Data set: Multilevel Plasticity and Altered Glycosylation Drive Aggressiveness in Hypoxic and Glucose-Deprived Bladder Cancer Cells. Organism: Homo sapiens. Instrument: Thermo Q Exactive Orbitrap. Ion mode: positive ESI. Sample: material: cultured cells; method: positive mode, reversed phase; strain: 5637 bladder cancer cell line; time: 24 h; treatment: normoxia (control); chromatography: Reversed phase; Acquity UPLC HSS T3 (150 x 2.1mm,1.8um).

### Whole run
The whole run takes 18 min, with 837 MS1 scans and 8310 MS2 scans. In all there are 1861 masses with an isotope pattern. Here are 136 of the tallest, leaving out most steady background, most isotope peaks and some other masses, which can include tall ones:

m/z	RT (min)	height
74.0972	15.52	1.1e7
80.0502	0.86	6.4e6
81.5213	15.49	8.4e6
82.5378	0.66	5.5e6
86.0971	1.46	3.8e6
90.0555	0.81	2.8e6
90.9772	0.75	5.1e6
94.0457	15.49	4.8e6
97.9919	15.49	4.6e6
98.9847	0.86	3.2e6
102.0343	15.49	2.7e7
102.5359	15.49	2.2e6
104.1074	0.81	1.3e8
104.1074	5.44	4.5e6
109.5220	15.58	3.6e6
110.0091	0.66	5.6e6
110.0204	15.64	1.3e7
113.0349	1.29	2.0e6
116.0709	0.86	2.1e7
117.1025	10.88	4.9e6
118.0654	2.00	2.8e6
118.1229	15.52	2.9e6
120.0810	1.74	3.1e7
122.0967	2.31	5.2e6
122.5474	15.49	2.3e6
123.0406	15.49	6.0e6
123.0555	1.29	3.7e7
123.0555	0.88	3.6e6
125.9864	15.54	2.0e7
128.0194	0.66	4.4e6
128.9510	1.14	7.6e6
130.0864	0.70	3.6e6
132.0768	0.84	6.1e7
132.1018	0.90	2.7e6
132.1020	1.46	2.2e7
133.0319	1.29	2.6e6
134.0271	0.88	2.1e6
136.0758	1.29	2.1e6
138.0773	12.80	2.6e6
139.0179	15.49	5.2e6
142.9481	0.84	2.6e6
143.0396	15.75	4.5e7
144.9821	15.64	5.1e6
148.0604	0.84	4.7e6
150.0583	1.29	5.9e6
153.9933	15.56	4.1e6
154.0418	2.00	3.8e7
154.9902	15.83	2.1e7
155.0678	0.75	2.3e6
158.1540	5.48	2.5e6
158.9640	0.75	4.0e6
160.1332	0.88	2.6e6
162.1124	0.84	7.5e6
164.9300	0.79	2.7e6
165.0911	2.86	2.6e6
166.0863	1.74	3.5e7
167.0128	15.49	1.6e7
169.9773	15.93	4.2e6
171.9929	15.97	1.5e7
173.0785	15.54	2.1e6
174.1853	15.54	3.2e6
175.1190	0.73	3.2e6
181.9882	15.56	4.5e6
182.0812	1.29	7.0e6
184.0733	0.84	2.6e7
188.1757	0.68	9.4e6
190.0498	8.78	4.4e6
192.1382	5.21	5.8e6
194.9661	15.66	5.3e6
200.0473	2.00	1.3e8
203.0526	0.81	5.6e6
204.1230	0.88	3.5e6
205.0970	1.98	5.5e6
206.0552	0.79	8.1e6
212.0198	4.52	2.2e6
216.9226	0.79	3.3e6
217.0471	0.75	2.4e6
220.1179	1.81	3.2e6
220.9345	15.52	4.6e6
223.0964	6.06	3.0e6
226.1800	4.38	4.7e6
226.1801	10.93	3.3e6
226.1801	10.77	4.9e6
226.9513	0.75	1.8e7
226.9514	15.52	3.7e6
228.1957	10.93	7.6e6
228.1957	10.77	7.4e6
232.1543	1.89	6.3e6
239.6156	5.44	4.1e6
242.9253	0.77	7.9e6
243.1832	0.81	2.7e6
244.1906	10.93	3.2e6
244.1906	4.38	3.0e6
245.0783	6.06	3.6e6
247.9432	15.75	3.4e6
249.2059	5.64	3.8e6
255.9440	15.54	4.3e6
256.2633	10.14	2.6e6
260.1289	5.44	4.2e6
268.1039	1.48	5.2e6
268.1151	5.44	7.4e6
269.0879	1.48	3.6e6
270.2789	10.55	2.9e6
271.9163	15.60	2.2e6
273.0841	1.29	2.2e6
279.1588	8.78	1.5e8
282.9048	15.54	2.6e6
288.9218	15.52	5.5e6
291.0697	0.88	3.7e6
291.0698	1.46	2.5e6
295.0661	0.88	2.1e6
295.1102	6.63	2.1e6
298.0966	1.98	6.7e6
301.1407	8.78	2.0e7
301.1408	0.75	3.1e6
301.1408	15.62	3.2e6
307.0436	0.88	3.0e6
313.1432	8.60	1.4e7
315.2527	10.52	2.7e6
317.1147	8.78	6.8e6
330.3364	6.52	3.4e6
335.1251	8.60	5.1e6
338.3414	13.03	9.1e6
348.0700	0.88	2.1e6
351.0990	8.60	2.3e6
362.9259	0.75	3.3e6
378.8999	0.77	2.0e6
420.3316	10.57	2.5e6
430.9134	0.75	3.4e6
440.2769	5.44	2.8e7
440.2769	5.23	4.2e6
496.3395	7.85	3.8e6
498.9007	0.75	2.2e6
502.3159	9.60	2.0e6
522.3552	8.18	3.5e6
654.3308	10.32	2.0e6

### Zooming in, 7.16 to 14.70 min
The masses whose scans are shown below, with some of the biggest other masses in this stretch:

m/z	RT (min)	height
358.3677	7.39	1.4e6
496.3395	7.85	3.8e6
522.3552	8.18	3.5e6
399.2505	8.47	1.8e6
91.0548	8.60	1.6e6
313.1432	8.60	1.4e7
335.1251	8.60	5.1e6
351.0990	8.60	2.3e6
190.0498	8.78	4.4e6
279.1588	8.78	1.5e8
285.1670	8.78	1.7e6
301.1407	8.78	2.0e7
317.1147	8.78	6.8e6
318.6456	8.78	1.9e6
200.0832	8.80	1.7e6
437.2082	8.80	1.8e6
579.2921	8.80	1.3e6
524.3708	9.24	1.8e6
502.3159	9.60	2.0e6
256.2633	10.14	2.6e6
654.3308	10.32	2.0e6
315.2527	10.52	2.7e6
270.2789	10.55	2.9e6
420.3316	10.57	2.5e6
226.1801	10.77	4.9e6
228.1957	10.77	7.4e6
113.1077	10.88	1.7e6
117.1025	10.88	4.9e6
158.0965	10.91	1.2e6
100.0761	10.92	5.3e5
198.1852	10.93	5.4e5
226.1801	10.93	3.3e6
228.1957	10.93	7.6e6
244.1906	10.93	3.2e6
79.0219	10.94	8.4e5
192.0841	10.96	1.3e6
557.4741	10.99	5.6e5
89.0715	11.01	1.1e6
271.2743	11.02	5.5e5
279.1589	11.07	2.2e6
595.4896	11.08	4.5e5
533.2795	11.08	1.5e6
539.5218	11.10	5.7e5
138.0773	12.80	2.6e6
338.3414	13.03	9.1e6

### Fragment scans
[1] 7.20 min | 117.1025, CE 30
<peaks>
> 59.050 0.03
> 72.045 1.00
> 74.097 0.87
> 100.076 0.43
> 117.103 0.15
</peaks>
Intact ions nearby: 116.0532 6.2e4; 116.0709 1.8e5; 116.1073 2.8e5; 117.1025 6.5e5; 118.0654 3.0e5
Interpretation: Likely 1,1-diethylurea, CCN(CC)C(N)=O (C5H12N2O, [M+H]+). (p = 0.75). Class: Organic carbonic acids and derivatives.
Candidates for C5H12N2O [M+H]+, with the chance of each: 1,1-diethylurea, CCN(CC)C(N)=O: 75%; other: 25%
Peak assignments: 72.045 = C3H6NO+ (loss of C2H7N); 74.097 = C4H12N+ (loss of HNCO); 100.076 = C5H10NO+ (loss of NH3); 117.103 = precursor

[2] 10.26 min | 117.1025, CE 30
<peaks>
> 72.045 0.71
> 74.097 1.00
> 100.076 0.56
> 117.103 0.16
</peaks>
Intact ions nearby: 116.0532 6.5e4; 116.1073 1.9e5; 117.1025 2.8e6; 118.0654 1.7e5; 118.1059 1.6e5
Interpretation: Likely 1,1-diethylurea, CCN(CC)C(N)=O (C5H12N2O, [M+H]+). (p = 0.75). Class: Organic carbonic acids and derivatives.
Candidates for C5H12N2O [M+H]+, with the chance of each: 1,1-diethylurea, CCN(CC)C(N)=O: 75%; other: 25%
Peak assignments: 72.045 = C3H6NO+ (loss of C2H7N); 74.097 = C4H12N+ (loss of HNCO); 100.076 = C5H10NO+ (loss of NH3); 117.103 = precursor

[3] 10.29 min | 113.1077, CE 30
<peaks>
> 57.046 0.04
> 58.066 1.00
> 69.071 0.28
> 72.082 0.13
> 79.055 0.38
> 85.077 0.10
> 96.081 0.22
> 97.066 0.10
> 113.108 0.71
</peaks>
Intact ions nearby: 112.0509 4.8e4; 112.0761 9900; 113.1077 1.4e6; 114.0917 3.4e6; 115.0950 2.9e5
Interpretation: Ion C6H13N2+, likely [M+H]+ of C6H12N2; structure open. (p = 0.73).
Peak assignments: 57.046 = C2H5N2+ (loss of C4H8); 58.066 = C3H8N+ (loss of C3H5N); 69.071 = C5H9+ (loss of CH4N2); 72.082 = C4H10N+ (loss of C2H3N); 85.077 = C4H9N2+ (loss of C2H4); 96.081 = C6H10N+ (loss of NH3); 113.108 = precursor

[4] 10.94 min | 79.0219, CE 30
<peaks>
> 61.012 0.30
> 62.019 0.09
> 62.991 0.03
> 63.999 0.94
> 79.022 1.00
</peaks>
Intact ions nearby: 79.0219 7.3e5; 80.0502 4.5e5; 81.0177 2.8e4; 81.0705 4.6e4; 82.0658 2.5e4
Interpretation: Ion formula probably C2H7OS+. (p = 0.90).
Candidates for C2H6OS [M+H]+, with the chance of each: Dimethyl sulfoxide, C[S+](C)[O-]: 41%; 2-Mercaptoethanol, OCCS: 4%; other: 55%
Peak assignments: 61.012 = C2H5S+ (loss of H2O); 79.022 = precursor

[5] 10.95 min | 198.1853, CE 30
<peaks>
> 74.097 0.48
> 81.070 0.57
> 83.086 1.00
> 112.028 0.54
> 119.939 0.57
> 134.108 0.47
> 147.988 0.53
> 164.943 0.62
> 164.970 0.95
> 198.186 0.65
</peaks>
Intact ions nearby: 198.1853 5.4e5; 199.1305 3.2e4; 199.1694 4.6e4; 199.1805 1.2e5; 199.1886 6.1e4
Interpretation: Ion formula probably C12H24NO+. Much of the strong signal is not assigned to this ion.

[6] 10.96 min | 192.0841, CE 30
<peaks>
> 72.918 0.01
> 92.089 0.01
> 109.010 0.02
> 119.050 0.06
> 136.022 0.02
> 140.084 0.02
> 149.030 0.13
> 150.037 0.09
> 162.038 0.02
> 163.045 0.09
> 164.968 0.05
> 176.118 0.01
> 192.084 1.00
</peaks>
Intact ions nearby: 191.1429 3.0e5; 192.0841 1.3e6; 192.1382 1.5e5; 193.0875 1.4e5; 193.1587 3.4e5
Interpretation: Ion formula probably C11H14NS+. This spectrum alone may not be enough to confirm it. (p = 0.84).
Peak assignments: 109.010 = C6H5S+ (loss of C5H9N); 136.022 = C7H6NS+ (loss of C4H8); 149.030 = C8H7NS+•; 150.037 = C8H8NS+ (loss of C3H6); 162.038 = C9H8NS+ (loss of C2H6); 163.045 = C9H9NS+•; 192.084 = precursor

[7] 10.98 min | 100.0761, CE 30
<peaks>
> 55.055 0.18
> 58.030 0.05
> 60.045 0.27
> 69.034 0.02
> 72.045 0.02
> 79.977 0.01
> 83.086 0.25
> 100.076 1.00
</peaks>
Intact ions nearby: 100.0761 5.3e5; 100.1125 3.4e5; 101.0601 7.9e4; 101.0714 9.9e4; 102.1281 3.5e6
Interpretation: Ion formula probably C5H10NO+. (p = 0.88).
Candidates for C5H9NO [M+H]+, with the chance of each: alpha-Valerolactam, CCCC1NC1=O: 10%; other: 90%
Peak assignments: 55.055 = C4H7+ (loss of CH3NO); 58.030 = C2H4NO+ (loss of C3H6); 60.045 = C2H6NO+ (loss of C3H4); 69.034 = C4H5O+ (loss of CH5N); 72.045 = C3H6NO+ (loss of C2H4); 100.076 = precursor

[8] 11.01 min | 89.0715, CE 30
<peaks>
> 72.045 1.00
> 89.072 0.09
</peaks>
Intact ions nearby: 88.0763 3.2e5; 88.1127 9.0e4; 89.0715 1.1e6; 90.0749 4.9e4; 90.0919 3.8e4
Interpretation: Ion C3H9N2O+, likely [M+H]+ of C3H8N2O; structure open. (p = 0.78).
Candidates for C3H8N2O [M+H]+, with the chance of each: 1,1-Dimethylurea, CN(C)C(N)=O: 7%; beta-alaninamide, NCCC(N)=O: 7%; other: 86%
Peak assignments: 72.045 = C3H6NO+ (loss of NH3); 89.072 = precursor

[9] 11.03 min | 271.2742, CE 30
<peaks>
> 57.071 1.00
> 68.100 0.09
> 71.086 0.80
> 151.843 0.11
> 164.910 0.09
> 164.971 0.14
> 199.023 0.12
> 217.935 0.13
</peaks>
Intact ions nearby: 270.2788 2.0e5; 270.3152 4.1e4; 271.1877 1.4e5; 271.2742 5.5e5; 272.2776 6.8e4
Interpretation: Composition C16H35N2O+; not identified further. This scan alone may not settle the call. (p = 0.94).
Peak assignments: 57.071 = C4H9+; 71.086 = C5H11+

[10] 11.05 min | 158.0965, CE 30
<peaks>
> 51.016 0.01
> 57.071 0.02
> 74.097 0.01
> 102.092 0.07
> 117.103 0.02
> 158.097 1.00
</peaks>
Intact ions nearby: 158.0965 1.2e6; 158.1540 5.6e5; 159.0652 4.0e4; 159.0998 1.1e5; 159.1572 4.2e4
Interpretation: Composition C11H12N+; not identified further. May be an in-source fragment.

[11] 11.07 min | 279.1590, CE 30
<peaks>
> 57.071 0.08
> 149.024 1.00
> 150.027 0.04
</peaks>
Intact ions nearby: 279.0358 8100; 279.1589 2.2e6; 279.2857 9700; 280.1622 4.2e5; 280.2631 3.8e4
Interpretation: Tentatively Dibutyl phthalate, CCCCOC(=O)c1ccccc1C(=O)OCCCC or a related isomer (C16H22O4, [M+H]+). (p = 0.68). Class: Benzene and substituted derivatives.
Peak assignments: 57.071 = C4H9+; 149.024 = C8H5O3+ (loss of C8H18O)

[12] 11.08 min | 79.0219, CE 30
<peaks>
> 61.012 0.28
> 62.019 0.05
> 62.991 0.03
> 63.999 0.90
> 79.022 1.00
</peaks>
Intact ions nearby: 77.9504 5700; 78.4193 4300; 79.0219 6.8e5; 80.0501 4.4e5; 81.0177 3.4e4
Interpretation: Ion formula probably C2H7OS+. (p = 0.90).
Candidates for C2H6OS [M+H]+, with the chance of each: Dimethyl sulfoxide, C[S+](C)[O-]: 41%; 2-Mercaptoethanol, OCCS: 4%; other: 55%
Peak assignments: 61.012 = C2H5S+ (loss of H2O); 79.022 = precursor

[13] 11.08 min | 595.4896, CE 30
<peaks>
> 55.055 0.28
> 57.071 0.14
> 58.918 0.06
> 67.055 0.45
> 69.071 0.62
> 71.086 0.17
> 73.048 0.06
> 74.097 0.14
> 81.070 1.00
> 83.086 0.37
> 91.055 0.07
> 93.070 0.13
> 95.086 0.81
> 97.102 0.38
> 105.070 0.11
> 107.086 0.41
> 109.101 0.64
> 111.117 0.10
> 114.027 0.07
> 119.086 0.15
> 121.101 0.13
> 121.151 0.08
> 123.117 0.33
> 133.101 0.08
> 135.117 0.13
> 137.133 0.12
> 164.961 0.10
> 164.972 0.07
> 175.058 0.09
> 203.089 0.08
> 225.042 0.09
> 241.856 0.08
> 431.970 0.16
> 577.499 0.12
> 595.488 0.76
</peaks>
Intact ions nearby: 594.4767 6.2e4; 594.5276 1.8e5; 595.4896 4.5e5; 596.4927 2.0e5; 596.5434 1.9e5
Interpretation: Fragments with one fitting formula: 137.133 C10H17+, 133.101 C10H13+, 123.117 C9H15+, 121.101 C9H13+, 119.086 C9H11+, 111.117 C8H15+, 109.101 C8H13+, 107.086 C8H11+, 105.070 C8H9+, 97.102 C7H13+, 95.086 C7H11+, 93.070 C7H9+, 91.055 C7H7+, 83.086 C6H11+, 81.070 C6H9+, 74.097 C4H12N+, 71.086 C5H11+, 69.071 C5H9+, 67.055 C5H7+, 57.071 C4H9+, 55.055 C4H7+.

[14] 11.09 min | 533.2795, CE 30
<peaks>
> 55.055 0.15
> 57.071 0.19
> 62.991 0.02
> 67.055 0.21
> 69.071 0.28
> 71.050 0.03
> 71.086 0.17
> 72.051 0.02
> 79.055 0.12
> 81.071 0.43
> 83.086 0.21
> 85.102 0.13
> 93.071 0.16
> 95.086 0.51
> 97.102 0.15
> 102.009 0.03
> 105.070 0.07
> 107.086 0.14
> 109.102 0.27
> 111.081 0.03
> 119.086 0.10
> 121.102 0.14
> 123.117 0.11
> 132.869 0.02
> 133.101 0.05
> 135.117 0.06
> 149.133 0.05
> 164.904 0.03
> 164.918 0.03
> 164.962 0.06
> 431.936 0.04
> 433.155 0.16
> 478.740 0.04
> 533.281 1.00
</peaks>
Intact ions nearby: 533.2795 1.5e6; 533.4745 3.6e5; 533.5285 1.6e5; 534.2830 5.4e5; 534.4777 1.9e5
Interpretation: Fragments with one fitting formula: 149.133 C11H17+, 133.101 C10H13+, 123.117 C9H15+, 121.102 C9H13+, 119.086 C9H11+, 111.081 C7H11O+, 109.102 C8H13+, 107.086 C8H11+, 105.070 C8H9+, 97.102 C7H13+, 95.086 C7H11+, 93.071 C7H9+, 85.102 C6H13+, 83.086 C6H11+, 81.071 C6H9+, 79.055 C6H7+, 71.086 C5H11+, 71.050 C4H7O+, 69.071 C5H9+, 67.055 C5H7+, 57.071 C4H9+, 55.055 C4H7+. Ranked ion formulas (unconfirmed): C35H37N2O3+, score 0.49.

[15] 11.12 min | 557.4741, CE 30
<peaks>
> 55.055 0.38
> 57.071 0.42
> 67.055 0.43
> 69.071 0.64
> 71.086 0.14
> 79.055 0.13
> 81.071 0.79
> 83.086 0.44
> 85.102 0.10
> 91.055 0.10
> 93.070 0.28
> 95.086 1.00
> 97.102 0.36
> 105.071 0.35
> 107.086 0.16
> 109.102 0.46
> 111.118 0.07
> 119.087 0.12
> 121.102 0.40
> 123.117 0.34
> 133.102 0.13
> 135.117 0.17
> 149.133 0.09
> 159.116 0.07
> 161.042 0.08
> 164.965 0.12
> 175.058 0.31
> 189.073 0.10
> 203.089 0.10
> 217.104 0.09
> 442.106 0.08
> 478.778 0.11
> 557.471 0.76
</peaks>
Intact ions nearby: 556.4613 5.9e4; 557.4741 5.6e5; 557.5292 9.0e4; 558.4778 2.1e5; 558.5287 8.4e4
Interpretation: Fragments with one fitting formula: 149.133 C11H17+, 135.117 C10H15+, 133.102 C10H13+, 123.117 C9H15+, 121.102 C9H13+, 119.087 C9H11+, 111.118 C8H15+, 109.102 C8H13+, 107.086 C8H11+, 105.071 C8H9+, 97.102 C7H13+, 95.086 C7H11+, 93.070 C7H9+, 91.055 C7H7+, 85.102 C6H13+, 83.086 C6H11+, 81.071 C6H9+, 79.055 C6H7+, 71.086 C5H11+, 69.071 C5H9+, 67.055 C5H7+, 57.071 C4H9+, 55.055 C4H7+.

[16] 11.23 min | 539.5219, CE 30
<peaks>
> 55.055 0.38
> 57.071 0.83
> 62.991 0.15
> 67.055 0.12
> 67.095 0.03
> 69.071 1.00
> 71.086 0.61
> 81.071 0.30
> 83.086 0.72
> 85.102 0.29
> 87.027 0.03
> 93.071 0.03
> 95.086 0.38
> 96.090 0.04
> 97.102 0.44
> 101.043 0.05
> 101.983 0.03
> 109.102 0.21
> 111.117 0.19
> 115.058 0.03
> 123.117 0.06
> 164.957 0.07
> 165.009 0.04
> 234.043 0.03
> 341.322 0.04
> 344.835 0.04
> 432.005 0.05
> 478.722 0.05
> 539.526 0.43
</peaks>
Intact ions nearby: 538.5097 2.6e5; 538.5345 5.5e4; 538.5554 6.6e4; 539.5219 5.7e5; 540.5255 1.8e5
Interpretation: Fragments with one fitting formula: 123.117 C9H15+, 111.117 C8H15+, 109.102 C8H13+, 97.102 C7H13+, 95.086 C7H11+, 85.102 C6H13+, 83.086 C6H11+, 81.071 C6H9+, 71.086 C5H11+, 69.071 C5H9+, 67.055 C5H7+.

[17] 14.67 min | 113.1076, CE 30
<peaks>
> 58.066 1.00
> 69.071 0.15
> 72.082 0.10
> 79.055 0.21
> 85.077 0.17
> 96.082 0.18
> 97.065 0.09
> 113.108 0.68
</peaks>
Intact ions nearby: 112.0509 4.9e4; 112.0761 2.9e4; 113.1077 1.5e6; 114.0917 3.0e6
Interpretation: Ion C6H13N2+, likely [M+H]+ of C6H12N2; structure open. (p = 0.73).
Peak assignments: 58.066 = C3H8N+ (loss of C3H5N); 69.071 = C5H9+ (loss of CH4N2); 72.082 = C4H10N+ (loss of C2H3N); 85.077 = C4H9N2+ (loss of C2H4); 96.082 = C6H10N+ (loss of NH3); 113.108 = precursor

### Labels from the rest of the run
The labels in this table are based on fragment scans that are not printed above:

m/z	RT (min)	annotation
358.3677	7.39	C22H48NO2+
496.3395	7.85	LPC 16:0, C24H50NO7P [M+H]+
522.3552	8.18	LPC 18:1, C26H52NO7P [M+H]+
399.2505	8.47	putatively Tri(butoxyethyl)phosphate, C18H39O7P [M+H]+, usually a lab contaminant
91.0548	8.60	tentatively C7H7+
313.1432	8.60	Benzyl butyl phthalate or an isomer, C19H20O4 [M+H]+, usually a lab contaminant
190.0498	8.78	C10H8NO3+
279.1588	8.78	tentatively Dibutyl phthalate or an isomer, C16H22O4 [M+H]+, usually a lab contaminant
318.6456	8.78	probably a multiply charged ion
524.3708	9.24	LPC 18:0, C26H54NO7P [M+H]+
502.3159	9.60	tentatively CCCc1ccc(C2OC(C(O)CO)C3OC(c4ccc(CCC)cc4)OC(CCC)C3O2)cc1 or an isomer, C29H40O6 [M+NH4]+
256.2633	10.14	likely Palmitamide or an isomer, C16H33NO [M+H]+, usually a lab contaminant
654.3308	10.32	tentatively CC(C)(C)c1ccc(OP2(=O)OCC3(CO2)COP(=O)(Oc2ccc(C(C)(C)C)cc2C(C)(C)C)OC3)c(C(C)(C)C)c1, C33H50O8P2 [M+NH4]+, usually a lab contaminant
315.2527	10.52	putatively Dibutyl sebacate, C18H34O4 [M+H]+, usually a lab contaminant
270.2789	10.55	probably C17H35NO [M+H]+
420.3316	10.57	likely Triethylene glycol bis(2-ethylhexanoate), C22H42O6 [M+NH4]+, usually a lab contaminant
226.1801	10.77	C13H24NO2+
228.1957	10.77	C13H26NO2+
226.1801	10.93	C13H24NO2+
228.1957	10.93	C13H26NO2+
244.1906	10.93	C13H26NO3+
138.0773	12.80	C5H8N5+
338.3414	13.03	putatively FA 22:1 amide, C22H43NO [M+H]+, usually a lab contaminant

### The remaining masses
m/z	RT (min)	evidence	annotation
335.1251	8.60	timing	probably [M+Na]+ of the molecule that gives 313.1432 (Benzyl butyl phthalate or an isomer), usually a lab contaminant
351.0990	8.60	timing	probably [M+K]+ of the molecule that gives 313.1432 (Benzyl butyl phthalate or an isomer), usually a lab contaminant
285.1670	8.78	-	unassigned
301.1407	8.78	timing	probably [M+Na]+ of the molecule that gives 279.1588 (tentatively Dibutyl phthalate or an isomer), usually a lab contaminant
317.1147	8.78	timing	probably [M+K]+ of the molecule that gives 279.1588 (tentatively Dibutyl phthalate or an isomer), usually a lab contaminant
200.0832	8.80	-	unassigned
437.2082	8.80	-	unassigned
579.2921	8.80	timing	probably [2M+Na]+ of the molecule that gives 279.1588 (tentatively Dibutyl phthalate or an isomer), usually a lab contaminant
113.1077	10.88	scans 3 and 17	probably C6H12N2 [M+H]+
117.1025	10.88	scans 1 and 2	likely 1,1-diethylurea, C5H12N2O [M+H]+, usually a lab contaminant
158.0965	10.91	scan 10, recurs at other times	probably C11H12N+ (perhaps background, or a peak's tail)
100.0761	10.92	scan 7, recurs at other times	tentatively C5H10NO+ (perhaps background, or a peak's tail)
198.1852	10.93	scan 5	tentatively C12H24NO+ (the spectrum may be mixed)
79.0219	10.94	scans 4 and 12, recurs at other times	tentatively C2H7OS+ (perhaps background, or a peak's tail)
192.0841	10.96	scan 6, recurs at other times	tentatively C11H14NS+ (perhaps background, or a peak's tail)
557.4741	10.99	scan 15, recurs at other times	unassigned (perhaps background, or a peak's tail)
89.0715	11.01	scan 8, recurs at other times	probably C3H8N2O [M+H]+ (perhaps background, or a peak's tail)
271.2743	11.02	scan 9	probably C16H35N2O+
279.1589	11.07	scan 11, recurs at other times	tentatively Dibutyl phthalate or an isomer, C16H22O4 [M+H]+, usually a lab contaminant (perhaps background, or a peak's tail)
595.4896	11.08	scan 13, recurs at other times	unassigned (perhaps background, or a peak's tail)
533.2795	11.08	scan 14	unassigned
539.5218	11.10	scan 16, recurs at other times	unassigned (perhaps background, or a peak's tail)

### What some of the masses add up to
- At 8.60 min, 3 masses probably come from one molecule, Benzyl butyl phthalate or an isomer (C19H20O4), usually a lab contaminant: 313.1432 [M+H]+, 335.1251 [M+Na]+ and 351.0990 [M+K]+.
- At 8.78 min, 4 masses probably come from one molecule, tentatively Dibutyl phthalate or an isomer (C16H22O4), usually a lab contaminant: 279.1588 [M+H]+, 301.1407 [M+Na]+, 317.1147 [M+K]+ and 579.2921 [2M+Na]+.